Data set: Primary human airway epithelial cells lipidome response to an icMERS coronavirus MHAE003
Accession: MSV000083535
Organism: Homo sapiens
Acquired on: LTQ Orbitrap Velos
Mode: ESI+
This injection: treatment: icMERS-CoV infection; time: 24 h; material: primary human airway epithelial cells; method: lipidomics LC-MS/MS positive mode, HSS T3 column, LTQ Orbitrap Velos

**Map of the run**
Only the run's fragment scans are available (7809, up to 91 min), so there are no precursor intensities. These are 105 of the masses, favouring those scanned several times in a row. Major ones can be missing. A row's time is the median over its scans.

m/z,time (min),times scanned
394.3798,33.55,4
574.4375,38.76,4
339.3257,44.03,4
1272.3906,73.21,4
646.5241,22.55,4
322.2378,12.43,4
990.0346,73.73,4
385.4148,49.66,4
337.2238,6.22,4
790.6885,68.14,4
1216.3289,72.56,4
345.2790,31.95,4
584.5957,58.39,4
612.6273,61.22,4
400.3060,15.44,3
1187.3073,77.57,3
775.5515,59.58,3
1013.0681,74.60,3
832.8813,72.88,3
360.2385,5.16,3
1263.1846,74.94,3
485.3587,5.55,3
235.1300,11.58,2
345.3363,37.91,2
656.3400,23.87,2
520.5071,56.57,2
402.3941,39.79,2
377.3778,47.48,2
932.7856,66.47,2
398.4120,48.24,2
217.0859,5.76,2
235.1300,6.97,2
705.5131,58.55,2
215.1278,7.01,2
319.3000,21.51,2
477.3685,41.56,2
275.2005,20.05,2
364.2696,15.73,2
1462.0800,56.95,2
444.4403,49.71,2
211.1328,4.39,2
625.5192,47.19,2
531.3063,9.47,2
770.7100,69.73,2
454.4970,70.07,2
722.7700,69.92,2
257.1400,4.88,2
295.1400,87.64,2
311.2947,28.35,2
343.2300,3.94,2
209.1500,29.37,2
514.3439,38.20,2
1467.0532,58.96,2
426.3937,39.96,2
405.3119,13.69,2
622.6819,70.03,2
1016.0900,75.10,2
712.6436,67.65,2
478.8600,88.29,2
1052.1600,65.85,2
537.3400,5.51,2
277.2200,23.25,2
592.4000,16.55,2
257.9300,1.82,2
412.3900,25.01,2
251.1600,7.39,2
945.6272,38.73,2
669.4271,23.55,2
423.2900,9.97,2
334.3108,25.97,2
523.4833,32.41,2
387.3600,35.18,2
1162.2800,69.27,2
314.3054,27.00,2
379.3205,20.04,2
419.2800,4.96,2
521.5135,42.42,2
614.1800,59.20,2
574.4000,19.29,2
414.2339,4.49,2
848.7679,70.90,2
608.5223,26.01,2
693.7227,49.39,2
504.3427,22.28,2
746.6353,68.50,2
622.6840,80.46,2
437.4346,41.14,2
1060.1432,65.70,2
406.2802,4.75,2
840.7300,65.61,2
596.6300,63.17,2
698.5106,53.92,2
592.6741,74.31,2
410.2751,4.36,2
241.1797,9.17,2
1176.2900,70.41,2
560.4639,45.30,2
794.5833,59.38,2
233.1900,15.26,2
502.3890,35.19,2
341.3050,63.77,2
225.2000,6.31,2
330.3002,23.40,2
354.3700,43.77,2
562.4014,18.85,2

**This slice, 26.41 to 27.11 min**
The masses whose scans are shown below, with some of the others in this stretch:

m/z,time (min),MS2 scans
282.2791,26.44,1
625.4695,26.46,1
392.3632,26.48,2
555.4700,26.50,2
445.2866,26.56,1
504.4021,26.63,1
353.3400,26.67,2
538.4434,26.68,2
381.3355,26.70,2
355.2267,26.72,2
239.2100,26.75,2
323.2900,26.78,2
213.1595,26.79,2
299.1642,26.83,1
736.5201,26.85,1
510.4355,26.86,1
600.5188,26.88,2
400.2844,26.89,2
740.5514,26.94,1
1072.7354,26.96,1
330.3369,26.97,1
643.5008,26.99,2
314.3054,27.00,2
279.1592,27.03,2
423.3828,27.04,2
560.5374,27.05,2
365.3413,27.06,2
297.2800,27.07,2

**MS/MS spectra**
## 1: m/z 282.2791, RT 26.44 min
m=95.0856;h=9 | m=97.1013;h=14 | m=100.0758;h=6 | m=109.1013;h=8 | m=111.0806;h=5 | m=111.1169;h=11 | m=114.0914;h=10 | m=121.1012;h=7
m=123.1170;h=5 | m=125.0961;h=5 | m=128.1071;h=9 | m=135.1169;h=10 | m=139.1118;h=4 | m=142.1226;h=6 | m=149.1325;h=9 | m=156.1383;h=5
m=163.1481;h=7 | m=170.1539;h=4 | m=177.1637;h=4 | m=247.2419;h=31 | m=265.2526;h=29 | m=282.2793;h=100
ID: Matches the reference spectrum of FA 18:1 amide: C18H35NO, ion [M+H]+. Class: fatty acid amide.
Peaks: 95.0856 = C7H11+; 97.1013 = C7H13+; 100.0758 = C5H10NO+; 109.1013 = C8H13+; 111.0806 = C7H11O+; 111.1169 = C8H15+; 114.0914 = C6H12NO+; 121.1012 = C9H13+; 123.1170 = C9H15+; 125.0961 = C8H13O+; 128.1071 = C7H14NO+; 135.1169 = C10H15+; 139.1118 = C9H15O+; 142.1226 = C8H16NO+; 149.1325 = C11H17+; 156.1383 = C9H18NO+; 170.1539 = C10H20NO+; 247.2419 = C18H31+ (H2O + NH3 lost); 265.2526 = C18H33O+ (NH3 lost); 282.2793 = C18H36NO+ precursor

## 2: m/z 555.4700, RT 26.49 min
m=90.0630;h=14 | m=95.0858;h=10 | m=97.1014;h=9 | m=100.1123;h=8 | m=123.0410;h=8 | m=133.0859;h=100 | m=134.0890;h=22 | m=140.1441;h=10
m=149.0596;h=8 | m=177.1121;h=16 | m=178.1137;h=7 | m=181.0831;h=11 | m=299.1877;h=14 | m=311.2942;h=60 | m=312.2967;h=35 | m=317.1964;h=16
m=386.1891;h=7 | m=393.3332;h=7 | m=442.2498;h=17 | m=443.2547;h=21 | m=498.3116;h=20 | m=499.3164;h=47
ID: Fragments with one fitting formula: 140.1441 C9H18N+, 100.1123 C6H14N+, 97.1014 C7H13+, 95.0858 C7H11+. No formula scored well. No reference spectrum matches.

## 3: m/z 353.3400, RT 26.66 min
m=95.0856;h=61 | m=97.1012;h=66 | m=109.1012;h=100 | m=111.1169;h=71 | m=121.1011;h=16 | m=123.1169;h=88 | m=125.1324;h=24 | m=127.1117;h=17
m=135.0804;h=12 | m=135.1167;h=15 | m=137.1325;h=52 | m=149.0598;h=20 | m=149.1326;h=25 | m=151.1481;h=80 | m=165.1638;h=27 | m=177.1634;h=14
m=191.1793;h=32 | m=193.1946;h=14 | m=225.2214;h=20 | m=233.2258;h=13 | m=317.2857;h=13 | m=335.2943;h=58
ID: Ion C23H45O2+, likely [M+H]+ of C23H44O2; structure open. Confidence 0.91.
Peaks: 95.0856 = C7H11+; 97.1012 = C7H13+; 109.1012 = C8H13+; 111.1169 = C8H15+; 121.1011 = C9H13+; 123.1169 = C9H15+; 125.1324 = C9H17+; 127.1117 = C8H15O+; 135.1167 = C10H15+; 137.1325 = C10H17+; 149.1326 = C11H17+; 151.1481 = C11H19+; 165.1638 = C12H21+; 177.1634 = C13H21+; 191.1793 = C14H23+; 193.1946 = C14H25+; 225.2214 = C15H29O+

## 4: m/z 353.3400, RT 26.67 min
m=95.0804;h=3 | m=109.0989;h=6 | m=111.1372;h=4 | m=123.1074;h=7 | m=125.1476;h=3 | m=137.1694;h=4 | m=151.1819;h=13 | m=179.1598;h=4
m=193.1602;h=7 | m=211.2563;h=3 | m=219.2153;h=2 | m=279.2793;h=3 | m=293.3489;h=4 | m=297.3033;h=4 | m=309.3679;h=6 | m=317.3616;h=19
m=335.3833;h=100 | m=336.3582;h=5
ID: The ion is C23H45O2+. This scan alone may not settle the call. Much of the strong signal is not assigned to this ion.

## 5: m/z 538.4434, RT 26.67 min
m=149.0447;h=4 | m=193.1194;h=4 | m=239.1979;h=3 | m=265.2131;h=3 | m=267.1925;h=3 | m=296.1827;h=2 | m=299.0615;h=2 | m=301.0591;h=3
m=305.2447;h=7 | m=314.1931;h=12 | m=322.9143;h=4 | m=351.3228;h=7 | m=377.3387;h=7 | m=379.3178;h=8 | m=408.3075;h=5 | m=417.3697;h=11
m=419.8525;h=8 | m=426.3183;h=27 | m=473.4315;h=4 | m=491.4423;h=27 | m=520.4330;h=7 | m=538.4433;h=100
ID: Tentative composition C30H61NNaO5+. Confidence 0.63.
Peaks: 149.0447 = C5H9O5+; 193.1194 = C10H18NaO2+; 239.1979 = C13H28NaO2+; 265.2131 = C15H30NaO2+; 267.1925 = C14H28NaO3+; 296.1827 = C14H27NNaO4+; 305.2447 = C18H34NaO2+; 314.1931 = C14H29NNaO5+; 351.3228 = C21H44NaO2+; 377.3387 = C23H46NaO2+; 379.3178 = C22H44NaO3+; 408.3075 = C22H43NNaO4+; 417.3697 = C26H50NaO2+; 426.3183 = C22H45NNaO5+; 520.4330 = C30H59NNaO4+ (H2O lost); 538.4433 = C30H61NNaO5+ precursor

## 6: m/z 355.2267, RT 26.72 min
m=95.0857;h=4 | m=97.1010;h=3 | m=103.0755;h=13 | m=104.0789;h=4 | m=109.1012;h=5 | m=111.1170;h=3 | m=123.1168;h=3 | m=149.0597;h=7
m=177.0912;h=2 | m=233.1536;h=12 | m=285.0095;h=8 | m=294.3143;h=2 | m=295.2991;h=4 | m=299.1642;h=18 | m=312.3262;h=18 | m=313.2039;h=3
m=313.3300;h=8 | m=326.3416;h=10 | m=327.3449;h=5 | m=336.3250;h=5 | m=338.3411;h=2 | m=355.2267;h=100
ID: Ion C23H31O3+, likely [M+H]+ of C23H30O3; structure open. Confidence 0.81.
Peaks: 95.0857 = C7H11+; 97.1010 = C7H13+; 103.0755 = C5H11O2+; 109.1012 = C8H13+; 111.1170 = C8H15+; 123.1168 = C9H15+; 149.0597 = C9H9O2+; 177.0912 = C11H13O2+; 233.1536 = C15H21O2+; 299.1642 = C19H23O3+ (C4H8 lost); 355.2267 = C23H31O3+ precursor

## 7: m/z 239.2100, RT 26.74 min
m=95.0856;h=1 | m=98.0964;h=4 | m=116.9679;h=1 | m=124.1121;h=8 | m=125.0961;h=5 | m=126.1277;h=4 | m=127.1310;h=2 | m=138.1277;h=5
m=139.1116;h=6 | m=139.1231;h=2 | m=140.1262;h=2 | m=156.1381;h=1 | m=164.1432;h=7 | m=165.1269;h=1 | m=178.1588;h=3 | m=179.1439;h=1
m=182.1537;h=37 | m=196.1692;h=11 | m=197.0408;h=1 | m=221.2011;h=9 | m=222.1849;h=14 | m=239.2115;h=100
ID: The ion is C14H27N2O+. Confidence 0.95.
Peaks: 98.0964 = C6H12N+; 124.1121 = C8H14N+; 125.0961 = C8H13O+; 126.1277 = C8H16N+; 138.1277 = C9H16N+; 139.1116 = C9H15O+; 139.1231 = C8H15N2+; 164.1432 = C11H18N+ (C3H9NO lost); 178.1588 = C12H20N+ (C2H7NO lost); 182.1537 = C11H20NO+ (C3H7N lost); 196.1692 = C12H22NO+ (C2H5N lost); 221.2011 = C14H25N2+ (H2O lost); 222.1849 = C14H24NO+ (NH3 lost); 239.2115 = C14H27N2O+ precursor

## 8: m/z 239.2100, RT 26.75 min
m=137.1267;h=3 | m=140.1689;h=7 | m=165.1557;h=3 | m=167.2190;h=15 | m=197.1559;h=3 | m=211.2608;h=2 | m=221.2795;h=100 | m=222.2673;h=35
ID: The ion is C14H27N2O+. This scan alone may not settle the call. Much of the strong signal is not assigned to this ion.

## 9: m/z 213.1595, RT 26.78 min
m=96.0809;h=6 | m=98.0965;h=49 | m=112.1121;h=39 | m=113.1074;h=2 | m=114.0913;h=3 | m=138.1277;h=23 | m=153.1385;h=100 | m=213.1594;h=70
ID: Ion C11H21N2O2+, likely [M+H]+ of C11H20N2O2; structure open. Confidence 0.90.
Peaks: 96.0809 = C6H10N+; 98.0965 = C6H12N+; 112.1121 = C7H14N+; 138.1277 = C9H16N+ (C2H5NO2 lost); 153.1385 = C9H17N2+ (C2H4O2 lost); 213.1594 = C11H21N2O2+ precursor

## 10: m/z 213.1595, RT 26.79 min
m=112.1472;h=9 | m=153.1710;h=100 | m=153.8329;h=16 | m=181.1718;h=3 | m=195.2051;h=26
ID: The ion is C11H21N2O2+. This scan alone may not settle the call. Much of the strong signal is not assigned to this ion.

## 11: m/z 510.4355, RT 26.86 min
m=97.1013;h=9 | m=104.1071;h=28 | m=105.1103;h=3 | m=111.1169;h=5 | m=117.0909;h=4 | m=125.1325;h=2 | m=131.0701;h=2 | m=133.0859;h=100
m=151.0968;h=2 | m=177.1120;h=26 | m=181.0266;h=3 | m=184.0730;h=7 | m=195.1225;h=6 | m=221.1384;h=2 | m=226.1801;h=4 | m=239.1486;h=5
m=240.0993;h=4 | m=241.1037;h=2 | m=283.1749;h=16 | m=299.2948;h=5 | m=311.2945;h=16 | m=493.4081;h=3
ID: The ion is C27H60NO7+. Confidence 0.95.
Peaks: 97.1013 = C7H13+; 111.1169 = C8H15+; 117.0909 = C6H13O2+; 195.1225 = C8H19O5+; 226.1801 = C13H24NO2+; 239.1486 = C10H23O6+; 283.1749 = C12H27O7+

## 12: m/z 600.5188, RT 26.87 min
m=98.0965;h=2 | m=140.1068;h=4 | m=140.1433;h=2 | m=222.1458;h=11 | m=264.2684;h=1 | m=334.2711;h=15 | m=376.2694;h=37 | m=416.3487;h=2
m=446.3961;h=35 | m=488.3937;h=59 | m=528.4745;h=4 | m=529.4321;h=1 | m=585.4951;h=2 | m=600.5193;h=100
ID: Formula candidates: C35H70NO6+, score 0.69. Under C35H70NO6+: fragments: 488.3937 C27H54NO6+, 376.2694 C19H38NO6+. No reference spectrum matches.

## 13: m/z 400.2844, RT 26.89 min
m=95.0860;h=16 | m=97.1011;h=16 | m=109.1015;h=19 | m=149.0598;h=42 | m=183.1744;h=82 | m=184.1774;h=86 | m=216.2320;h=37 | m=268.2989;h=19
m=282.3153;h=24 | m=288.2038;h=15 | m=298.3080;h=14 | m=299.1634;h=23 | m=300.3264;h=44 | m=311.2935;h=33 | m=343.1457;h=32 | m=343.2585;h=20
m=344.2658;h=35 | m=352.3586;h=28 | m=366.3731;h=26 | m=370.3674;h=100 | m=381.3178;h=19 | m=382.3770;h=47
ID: Fragments with one fitting formula: 109.1015 C8H13+, 97.1011 C7H13+, 95.0860 C7H11+. No formula scored well. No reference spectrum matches.

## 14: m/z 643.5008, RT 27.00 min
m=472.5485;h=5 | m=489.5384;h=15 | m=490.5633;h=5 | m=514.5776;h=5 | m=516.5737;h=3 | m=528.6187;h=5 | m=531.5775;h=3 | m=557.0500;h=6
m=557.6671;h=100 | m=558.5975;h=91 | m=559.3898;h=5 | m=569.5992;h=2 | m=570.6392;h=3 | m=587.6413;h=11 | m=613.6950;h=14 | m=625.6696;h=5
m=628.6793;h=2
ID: Likely inorganic or metal-containing ion. This scan alone may not settle the call. Confidence 0.78.

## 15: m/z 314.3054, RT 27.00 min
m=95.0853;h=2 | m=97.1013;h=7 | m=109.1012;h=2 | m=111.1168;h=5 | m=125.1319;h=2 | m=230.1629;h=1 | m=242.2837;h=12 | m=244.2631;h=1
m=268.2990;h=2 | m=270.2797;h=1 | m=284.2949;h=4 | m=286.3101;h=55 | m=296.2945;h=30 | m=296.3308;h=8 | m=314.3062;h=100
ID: Tentatively Heptadecanoyl Ethanolamide, CCCCCCCCCCCCCCCCC(=O)NCCO or a related isomer (C19H39NO2, [M+H]+). Confidence 0.60.
Peaks: 95.0853 = C7H11+; 97.1013 = C7H13+; 111.1168 = C8H15+; 242.2837 = C16H36N+ (C3H4O2 lost); 268.2990 = C18H38N+ (CH2O2 lost); 284.2949 = C18H38NO+ (CH2O lost); 286.3101 = C18H40NO+ (CO lost); 296.2945 = C19H38NO+ (H2O lost); 314.3062 = C19H40NO2+ precursor

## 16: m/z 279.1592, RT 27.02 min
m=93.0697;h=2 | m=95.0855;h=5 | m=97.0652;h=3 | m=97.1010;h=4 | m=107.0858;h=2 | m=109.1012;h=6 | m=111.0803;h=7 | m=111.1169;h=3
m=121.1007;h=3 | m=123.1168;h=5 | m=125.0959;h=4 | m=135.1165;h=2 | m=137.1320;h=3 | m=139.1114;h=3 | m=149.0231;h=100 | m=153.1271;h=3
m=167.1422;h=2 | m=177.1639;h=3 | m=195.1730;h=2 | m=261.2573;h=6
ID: Ion C16H23O4+, likely [M+H]+ of C16H22O4; structure open. Confidence 1.00. Likely class: Benzene and substituted derivatives.
Peaks: 95.0855 = C7H11+; 97.1010 = C7H13+; 109.1012 = C8H13+; 111.0803 = C7H11O+; 123.1168 = C9H15+; 149.0231 = C8H5O3+
Structure candidates for C16H22O4 [M+H]+, most likely first: Dibutyl phthalate, CCCCOC(=O)c1ccccc1C(=O)OCCCC (17%); Diisobutyl phthalate, CC(C)COC(=O)c1ccccc1C(=O)OCC(C)C (12%); Octyl hydrogen phthalate, CCCCCCCCOC(=O)c1ccccc1C(=O)O (9%); MEHP, CCCCC(CC)COC(=O)c1ccccc1C(=O)O (6%); not listed (56%)

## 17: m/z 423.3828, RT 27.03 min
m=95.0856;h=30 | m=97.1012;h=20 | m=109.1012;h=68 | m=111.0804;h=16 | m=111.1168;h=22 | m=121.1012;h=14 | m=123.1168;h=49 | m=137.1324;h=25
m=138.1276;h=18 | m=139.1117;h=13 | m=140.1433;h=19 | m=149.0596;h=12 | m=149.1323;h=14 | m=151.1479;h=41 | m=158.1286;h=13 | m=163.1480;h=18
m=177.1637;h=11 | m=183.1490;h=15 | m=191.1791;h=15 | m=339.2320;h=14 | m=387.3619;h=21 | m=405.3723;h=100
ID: The ion is C27H51O3+. Confidence 0.93.
Peaks: 95.0856 = C7H11+; 97.1012 = C7H13+; 109.1012 = C8H13+; 111.0804 = C7H11O+; 111.1168 = C8H15+; 121.1012 = C9H13+; 123.1168 = C9H15+; 137.1324 = C10H17+; 139.1117 = C9H15O+; 149.1323 = C11H17+; 151.1479 = C11H19+; 163.1480 = C12H19+; 177.1637 = C13H21+; 191.1791 = C14H23+; 387.3619 = C27H47O+ (2 H2O lost); 405.3723 = C27H49O2+ (H2O lost)

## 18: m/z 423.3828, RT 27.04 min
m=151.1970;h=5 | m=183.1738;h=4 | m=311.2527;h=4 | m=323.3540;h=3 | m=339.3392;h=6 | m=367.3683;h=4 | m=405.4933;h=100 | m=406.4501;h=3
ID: The ion is C27H51O3+. This scan alone may not settle the call. Much of the strong signal is not assigned to this ion.

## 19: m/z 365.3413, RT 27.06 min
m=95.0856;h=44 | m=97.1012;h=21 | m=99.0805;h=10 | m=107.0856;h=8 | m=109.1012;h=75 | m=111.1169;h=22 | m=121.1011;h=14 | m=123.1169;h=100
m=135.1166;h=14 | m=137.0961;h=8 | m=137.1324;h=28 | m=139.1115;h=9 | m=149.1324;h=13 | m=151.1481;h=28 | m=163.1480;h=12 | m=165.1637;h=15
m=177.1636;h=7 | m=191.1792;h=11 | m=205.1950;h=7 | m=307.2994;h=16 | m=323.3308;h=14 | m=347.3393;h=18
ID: Ion C24H45O2+, likely [M+H]+ of C24H44O2; structure open. Confidence 0.80.
Peaks: 95.0856 = C7H11+; 97.1012 = C7H13+; 99.0805 = C6H11O+; 107.0856 = C8H11+; 109.1012 = C8H13+; 111.1169 = C8H15+; 121.1011 = C9H13+; 123.1169 = C9H15+; 135.1166 = C10H15+; 137.0961 = C9H13O+; 137.1324 = C10H17+; 139.1115 = C9H15O+; 149.1324 = C11H17+; 151.1481 = C11H19+; 163.1480 = C12H19+; 165.1637 = C12H21+; 177.1636 = C13H21+; 191.1792 = C14H23+; 205.1950 = C15H25+; 307.2994 = C21H39O+ (C3H6O lost); 323.3308 = C22H43O+ (C2H2O lost)

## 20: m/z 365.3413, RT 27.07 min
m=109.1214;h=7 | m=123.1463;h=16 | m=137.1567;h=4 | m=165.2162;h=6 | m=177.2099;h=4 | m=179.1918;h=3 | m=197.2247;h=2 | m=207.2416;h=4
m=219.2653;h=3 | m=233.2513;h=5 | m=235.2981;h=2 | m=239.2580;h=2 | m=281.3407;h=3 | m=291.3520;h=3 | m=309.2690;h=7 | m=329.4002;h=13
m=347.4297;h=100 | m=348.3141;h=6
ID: The ion is C24H45O2+. This scan alone may not settle the call. Much of the strong signal is not assigned to this ion.

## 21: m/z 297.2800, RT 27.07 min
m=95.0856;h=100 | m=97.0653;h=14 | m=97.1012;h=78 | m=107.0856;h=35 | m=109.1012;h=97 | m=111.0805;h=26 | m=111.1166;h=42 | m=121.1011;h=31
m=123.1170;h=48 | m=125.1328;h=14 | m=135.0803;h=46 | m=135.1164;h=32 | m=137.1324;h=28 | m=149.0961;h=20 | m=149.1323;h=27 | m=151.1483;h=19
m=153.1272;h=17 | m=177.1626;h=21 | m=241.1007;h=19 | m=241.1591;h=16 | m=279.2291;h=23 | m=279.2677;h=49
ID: Ion C19H37O2+, likely [M+H]+ of C19H36O2; structure open. Confidence 0.84.
Peaks: 95.0856 = C7H11+; 97.0653 = C6H9O+; 97.1012 = C7H13+; 107.0856 = C8H11+; 109.1012 = C8H13+; 111.0805 = C7H11O+; 111.1166 = C8H15+; 121.1011 = C9H13+; 123.1170 = C9H15+; 125.1328 = C9H17+; 135.1164 = C10H15+; 137.1324 = C10H17+; 149.1323 = C11H17+; 151.1483 = C11H19+; 153.1272 = C10H17O+; 279.2677 = C19H35O+ (H2O lost)

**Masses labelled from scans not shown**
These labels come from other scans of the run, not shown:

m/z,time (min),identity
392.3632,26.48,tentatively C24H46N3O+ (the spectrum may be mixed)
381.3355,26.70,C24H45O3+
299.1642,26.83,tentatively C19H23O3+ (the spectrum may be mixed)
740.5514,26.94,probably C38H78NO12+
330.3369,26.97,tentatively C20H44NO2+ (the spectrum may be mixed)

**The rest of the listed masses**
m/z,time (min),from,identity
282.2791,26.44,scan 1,"putatively FA 18:1 amide, C18H35NO [M+H]+, usually a lab contaminant"
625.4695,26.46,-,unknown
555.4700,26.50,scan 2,unknown
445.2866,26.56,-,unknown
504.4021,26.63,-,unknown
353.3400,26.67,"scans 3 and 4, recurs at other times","probably C23H44O2 [M+H]+ (perhaps background, or a peak's tail)"
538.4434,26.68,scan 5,tentatively C30H61NNaO5+
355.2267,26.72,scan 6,probably C23H30O3 [M+H]+
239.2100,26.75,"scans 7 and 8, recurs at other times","C14H27N2O+ (perhaps background, or a peak's tail)"
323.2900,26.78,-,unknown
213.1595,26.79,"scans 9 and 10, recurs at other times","probably C11H20N2O2 [M+H]+ (perhaps background, or a peak's tail)"
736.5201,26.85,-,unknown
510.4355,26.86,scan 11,C27H60NO7+
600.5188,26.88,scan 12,unknown
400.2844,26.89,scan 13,unknown
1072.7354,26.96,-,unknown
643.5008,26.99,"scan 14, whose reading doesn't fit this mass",unknown
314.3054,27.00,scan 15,"tentatively Heptadecanoyl Ethanolamide or an isomer, C19H39NO2 [M+H]+"
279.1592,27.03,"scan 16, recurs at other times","probably C16H22O4 [M+H]+ (perhaps background, or a peak's tail)"
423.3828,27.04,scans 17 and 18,C27H51O3+
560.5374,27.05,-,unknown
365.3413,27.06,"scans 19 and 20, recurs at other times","probably C24H44O2 [M+H]+ (perhaps background, or a peak's tail)"
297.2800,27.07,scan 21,probably C19H36O2 [M+H]+